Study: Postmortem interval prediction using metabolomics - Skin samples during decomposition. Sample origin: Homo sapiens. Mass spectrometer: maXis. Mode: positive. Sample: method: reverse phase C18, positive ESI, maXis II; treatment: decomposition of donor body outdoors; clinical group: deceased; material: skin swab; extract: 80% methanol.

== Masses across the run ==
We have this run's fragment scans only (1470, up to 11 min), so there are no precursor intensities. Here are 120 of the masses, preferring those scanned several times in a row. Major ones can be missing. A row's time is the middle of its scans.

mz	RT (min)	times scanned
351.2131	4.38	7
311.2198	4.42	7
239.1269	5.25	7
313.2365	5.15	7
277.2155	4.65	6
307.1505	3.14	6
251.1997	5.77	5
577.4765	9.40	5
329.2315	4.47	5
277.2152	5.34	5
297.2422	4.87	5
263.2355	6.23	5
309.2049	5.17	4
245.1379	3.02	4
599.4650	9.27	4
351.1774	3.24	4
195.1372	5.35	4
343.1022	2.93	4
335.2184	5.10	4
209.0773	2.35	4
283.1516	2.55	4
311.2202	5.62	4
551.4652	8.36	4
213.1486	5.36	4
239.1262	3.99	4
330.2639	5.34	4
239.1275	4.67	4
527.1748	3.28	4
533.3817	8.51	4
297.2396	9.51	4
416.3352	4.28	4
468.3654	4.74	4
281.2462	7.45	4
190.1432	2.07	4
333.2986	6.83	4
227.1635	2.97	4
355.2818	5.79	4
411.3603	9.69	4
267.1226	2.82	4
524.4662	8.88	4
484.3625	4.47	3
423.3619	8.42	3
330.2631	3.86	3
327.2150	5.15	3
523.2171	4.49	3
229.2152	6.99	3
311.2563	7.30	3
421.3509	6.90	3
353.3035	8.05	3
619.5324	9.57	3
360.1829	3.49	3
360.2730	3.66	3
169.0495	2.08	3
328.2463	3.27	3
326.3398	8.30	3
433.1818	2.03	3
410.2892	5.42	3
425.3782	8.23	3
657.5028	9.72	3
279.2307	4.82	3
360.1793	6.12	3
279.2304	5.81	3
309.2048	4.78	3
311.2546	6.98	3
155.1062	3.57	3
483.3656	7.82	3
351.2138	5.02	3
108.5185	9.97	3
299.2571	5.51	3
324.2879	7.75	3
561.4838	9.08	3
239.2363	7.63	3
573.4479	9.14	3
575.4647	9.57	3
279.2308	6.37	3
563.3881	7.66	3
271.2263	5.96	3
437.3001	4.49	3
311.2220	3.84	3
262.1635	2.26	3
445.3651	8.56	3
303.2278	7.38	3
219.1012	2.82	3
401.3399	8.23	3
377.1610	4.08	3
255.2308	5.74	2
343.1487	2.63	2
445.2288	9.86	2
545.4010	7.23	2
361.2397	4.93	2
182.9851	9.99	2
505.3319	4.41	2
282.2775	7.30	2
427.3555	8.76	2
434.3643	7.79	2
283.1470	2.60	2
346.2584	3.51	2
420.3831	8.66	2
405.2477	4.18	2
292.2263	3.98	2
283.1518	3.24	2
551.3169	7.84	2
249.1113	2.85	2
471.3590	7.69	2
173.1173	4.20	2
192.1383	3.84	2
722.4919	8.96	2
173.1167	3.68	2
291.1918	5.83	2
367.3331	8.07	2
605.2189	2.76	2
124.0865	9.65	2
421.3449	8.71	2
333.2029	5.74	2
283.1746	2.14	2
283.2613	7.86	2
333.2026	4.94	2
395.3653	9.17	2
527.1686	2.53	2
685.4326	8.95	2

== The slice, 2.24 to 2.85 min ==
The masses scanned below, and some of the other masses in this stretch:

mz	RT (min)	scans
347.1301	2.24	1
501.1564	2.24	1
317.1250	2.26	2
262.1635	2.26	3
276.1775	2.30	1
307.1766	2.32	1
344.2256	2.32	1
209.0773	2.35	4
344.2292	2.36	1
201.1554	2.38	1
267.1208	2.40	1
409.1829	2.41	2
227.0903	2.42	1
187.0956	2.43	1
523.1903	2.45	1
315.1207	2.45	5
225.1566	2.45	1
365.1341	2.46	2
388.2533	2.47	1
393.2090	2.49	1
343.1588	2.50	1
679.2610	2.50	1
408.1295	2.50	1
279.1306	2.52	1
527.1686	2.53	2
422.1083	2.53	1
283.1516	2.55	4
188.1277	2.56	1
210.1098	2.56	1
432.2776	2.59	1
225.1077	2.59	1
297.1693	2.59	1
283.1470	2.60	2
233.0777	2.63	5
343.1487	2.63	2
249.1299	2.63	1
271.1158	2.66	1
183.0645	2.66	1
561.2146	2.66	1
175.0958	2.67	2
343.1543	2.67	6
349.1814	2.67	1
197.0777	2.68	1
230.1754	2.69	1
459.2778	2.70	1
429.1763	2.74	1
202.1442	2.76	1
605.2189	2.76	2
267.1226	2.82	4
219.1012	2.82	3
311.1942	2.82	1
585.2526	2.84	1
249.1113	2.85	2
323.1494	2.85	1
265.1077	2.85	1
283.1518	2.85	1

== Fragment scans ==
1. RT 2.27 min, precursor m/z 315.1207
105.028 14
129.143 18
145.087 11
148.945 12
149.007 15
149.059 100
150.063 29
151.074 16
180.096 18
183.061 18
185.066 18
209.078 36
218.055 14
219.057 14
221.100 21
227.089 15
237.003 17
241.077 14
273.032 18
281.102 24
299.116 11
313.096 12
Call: Best ion formula, uncertain: C18H19O5+. A better scan would help confirm this. Much of the strong signal is not assigned to this ion.

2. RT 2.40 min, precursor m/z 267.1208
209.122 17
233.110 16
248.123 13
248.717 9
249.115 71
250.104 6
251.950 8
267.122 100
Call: Best ion formula, uncertain: C14H19O5+. A better scan would help confirm this.
Assigned peaks: 267.122: precursor; 249.115: C14H17O4+ (loss of H2O)

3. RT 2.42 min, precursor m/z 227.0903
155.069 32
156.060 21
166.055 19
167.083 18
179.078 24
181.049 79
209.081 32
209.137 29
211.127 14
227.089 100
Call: C11H15O5+; most likely C11H14O5 as [M+H]+. No structure assigned. Likely class: Organooxygen compounds. A better scan would help confirm this.
Chance of each structure for C11H14O5 [M+H]+: COc1cc(C(=O)CCO)cc(OC)c1O (0.30); 3-hydroxy-1-(2-hydroxy-4,5-dimethoxyphenyl)propan-1-one, COc1cc(O)c(C(=O)CCO)cc1OC (0.13); 3-hydroxy-1-(3-hydroxy-4,5-dimethoxyphenyl)propan-1-one, COc1cc(C(=O)CCO)cc(O)c1OC (0.05); 3-hydroxy-1-(2-hydroxy-4,6-dimethoxyphenyl)propan-1-one, COc1cc(O)c(C(=O)CCO)c(OC)c1 (0.03); something else (0.49)
Assigned peaks: 227.089: precursor; 209.081: C11H13O4+ (loss of H2O); 181.049: C9H9O4+ (loss of C2H6O); 155.069: C8H11O3+ (loss of C3H4O2)

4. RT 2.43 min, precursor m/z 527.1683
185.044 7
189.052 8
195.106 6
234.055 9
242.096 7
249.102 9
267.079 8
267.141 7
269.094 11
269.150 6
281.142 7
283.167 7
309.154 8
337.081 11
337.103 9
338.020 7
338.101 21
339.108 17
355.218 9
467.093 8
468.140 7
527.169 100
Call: Best ion formula, uncertain: C22H32NaO13+. This ion alone may not settle the call.
Assigned peaks: 527.169: precursor; 309.154: C13H25O8+; 269.150: C16H22NaO2+; 267.141: C11H23O7+; 189.052: C9H10NaO3+

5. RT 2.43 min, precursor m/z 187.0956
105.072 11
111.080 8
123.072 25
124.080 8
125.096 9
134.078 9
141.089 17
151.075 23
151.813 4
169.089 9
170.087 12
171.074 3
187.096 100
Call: Ion formula C9H15O4+; adduct and structure open. A better scan would help confirm this.

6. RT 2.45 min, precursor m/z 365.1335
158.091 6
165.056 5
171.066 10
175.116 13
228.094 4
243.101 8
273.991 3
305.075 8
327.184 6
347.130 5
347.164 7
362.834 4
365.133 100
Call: Ion formula C20H22NaO5+; adduct and structure open. This ion alone may not settle the call.

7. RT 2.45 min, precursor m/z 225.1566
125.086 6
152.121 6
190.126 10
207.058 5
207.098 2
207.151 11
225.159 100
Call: Ion formula C12H21N2O2+; adduct and structure open. A better scan would help confirm this.

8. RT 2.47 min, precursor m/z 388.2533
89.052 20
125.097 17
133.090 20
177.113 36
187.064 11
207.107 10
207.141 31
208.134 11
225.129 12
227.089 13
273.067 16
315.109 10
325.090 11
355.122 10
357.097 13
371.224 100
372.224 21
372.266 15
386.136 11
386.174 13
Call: Best ion formula, uncertain: C16H38NO9+. This ion alone may not settle the call.

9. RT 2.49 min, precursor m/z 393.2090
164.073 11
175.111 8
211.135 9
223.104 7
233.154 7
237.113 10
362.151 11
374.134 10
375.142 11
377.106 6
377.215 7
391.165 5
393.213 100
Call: Ion formula C16H34NaO9+; adduct and structure open. This ion alone may not settle the call.

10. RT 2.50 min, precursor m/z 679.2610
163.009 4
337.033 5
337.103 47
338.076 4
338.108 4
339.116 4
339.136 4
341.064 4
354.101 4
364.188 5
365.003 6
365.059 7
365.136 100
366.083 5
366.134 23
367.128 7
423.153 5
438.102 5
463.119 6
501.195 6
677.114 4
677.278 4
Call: Candidate ion formulas, none certain: C33H43O15+, score 0.25.

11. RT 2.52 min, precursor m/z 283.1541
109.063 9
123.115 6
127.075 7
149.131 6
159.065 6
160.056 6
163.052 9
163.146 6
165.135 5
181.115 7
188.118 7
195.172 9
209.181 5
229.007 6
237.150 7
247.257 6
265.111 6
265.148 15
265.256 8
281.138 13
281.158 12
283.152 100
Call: Best ion formula, uncertain: C15H23O5+. A better scan would help confirm this.

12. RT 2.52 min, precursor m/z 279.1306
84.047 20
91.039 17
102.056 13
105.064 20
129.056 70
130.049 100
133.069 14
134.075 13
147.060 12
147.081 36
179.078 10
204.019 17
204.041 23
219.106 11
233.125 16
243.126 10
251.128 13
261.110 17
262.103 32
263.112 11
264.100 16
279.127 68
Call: Candidate ion formulas, none certain: C12H20N2NaO4+, score 0.11. Losses from the precursor: NH3 to 262.103, CH2O2 to 233.125. Fragments with one fitting formula: 105.064 C3H9N2O2+, 102.056 C4H8NO2+, 91.039 C3H7O3+.

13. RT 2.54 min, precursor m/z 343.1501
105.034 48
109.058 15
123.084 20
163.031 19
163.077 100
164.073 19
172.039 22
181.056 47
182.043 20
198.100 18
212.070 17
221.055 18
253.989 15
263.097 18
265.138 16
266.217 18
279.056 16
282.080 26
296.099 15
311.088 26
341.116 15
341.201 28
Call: Ion formula C20H23O5+; adduct and structure open. A better scan would help confirm this. Much of the strong signal is not assigned to this ion.

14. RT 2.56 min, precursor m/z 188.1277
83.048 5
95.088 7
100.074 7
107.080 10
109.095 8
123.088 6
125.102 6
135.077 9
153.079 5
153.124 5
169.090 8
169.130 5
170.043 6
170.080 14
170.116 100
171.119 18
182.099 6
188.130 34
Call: Best ion formula, uncertain: C9H18NO3+.
Assigned peaks: 188.130: precursor; 170.116: C9H16NO2+ (loss of H2O); 100.074: C5H10NO+ (loss of C4H8O2); 83.048: C5H7O+ (loss of C4H11NO2)

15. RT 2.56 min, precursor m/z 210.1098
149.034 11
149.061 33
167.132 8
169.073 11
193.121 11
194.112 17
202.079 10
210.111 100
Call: Ion formula C11H16NO3+; adduct and structure open. A better scan would help confirm this.

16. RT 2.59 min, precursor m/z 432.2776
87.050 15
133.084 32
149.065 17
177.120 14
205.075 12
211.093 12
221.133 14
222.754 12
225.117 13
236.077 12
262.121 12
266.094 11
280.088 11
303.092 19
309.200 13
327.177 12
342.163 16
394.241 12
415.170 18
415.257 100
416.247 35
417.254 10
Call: Best ion formula, uncertain: C18H42NO10+. This ion alone may not settle the call.

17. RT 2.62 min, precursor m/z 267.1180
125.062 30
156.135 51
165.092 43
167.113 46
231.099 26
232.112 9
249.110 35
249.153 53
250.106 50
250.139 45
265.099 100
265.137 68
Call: Losses from the precursor: H2O to 249.110, 2 H2O to 231.099.

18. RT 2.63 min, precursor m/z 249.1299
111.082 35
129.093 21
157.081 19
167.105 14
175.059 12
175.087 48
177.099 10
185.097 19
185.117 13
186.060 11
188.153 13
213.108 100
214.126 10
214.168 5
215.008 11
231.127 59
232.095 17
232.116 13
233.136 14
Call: Best ion formula, uncertain: C11H21O6+. A better scan would help confirm this.

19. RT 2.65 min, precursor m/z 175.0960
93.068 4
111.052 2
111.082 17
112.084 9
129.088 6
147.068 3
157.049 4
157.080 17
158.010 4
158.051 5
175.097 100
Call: Best ion formula, uncertain: C8H15O4+. A better scan would help confirm this.

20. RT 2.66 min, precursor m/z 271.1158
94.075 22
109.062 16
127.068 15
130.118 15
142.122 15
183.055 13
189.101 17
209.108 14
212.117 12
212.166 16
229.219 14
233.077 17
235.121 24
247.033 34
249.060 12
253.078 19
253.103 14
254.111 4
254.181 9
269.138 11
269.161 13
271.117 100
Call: Ion formula C11H20NaO6+; adduct and structure open. This ion alone may not settle the call.

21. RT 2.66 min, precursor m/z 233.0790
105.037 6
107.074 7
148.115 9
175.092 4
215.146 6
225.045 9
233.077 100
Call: Ion formula C11H14NaO4+; adduct and structure open. This ion alone may not settle the call.

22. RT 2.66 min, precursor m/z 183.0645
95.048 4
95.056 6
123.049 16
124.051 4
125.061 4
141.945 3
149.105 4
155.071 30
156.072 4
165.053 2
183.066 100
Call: Tentatively Syringaldehyde, COc1cc(C=O)cc(OC)c1O or a related isomer (C9H10O4, [M+H]+).
Chance of each structure for C9H10O4 [M+H]+: Syringaldehyde, COc1cc(C=O)cc(OC)c1O (0.42); something else (0.58)
Assigned peaks: 183.066: precursor; 165.053: C9H9O3+ (loss of H2O); 155.071: C8H11O3+ (loss of CO); 125.061: C7H9O2+ (loss of C2H2O2); 95.048: C6H7O+ (loss of C3H4O3)

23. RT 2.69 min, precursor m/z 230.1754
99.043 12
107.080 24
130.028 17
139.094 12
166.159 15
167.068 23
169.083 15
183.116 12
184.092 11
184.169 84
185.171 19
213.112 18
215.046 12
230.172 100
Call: Candidate ion formulas, none certain: C12H24NO3+, score 0.43. Losses from the precursor: CH2O2 to 184.169, CH2O2 + H2O to 166.159.

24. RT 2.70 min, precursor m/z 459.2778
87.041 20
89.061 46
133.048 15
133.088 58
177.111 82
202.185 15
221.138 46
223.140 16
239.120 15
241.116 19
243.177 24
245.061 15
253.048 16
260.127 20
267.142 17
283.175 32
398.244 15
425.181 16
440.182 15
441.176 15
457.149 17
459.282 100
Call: Ion formula C20H43O11+; adduct and structure open. A better scan would help confirm this.

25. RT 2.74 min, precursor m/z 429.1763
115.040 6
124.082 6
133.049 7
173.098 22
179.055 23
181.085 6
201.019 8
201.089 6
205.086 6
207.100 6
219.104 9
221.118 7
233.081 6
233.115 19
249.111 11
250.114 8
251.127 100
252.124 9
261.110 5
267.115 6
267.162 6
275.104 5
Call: Candidate ion formulas, none certain: C21H25N4O6+, score 0.15. Losses from the precursor: C6H12O6 to 249.111.

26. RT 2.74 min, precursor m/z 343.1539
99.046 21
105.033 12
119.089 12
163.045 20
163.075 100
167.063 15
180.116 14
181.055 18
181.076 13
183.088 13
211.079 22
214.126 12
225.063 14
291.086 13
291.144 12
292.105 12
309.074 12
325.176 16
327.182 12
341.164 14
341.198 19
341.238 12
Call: Ion formula C20H23O5+; adduct and structure open. A better scan would help confirm this. Much of the strong signal is not assigned to this ion.

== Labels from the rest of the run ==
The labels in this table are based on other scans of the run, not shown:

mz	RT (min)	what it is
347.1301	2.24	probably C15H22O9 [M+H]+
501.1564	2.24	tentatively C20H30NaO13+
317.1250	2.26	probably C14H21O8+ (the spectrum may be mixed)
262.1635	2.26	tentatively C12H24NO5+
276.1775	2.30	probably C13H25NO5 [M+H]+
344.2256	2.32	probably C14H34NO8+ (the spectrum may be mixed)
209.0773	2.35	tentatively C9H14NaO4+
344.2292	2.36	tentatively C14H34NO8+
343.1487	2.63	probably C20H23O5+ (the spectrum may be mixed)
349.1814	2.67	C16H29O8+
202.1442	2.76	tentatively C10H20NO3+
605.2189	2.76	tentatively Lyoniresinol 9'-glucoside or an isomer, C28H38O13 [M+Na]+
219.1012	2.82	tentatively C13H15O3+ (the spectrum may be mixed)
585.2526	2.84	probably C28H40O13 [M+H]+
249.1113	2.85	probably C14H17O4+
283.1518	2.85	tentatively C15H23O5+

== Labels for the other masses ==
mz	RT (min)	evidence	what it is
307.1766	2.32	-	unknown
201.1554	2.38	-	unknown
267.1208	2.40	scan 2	tentatively C14H19O5+
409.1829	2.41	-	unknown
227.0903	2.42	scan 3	probably C11H14O5 [M+H]+
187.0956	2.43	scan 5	probably C9H15O4+
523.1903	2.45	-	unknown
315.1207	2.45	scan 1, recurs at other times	tentatively C18H19O5+ (the spectrum may be mixed) (perhaps background, or a peak's tail)
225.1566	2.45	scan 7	probably C12H21N2O2+
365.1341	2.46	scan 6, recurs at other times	probably C20H22NaO5+ (perhaps background, or a peak's tail)
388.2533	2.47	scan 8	tentatively C16H38NO9+
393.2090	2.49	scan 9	probably C16H34NaO9+
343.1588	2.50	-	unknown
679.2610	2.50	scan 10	unknown
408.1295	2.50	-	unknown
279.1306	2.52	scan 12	unknown
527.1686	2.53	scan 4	tentatively C22H32NaO13+
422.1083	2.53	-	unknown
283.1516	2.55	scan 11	tentatively C15H23O5+
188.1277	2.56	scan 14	tentatively C9H18NO3+
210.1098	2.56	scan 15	probably C11H16NO3+
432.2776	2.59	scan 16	tentatively C18H42NO10+
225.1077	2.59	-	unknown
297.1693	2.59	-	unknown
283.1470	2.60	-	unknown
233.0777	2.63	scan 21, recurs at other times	probably C11H14NaO4+ (perhaps background, or a peak's tail)
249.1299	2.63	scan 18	tentatively C11H21O6+
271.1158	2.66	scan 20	probably C11H20NaO6+
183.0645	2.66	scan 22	tentatively Syringaldehyde or an isomer, C9H10O4 [M+H]+
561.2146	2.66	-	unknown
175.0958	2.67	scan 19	tentatively C8H15O4+
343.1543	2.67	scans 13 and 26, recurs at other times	probably C20H23O5+ (the spectrum may be mixed) (perhaps background, or a peak's tail)
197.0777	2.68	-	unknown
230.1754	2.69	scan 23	unknown
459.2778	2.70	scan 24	probably C20H43O11+
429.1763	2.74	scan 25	unknown
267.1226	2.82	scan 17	unknown
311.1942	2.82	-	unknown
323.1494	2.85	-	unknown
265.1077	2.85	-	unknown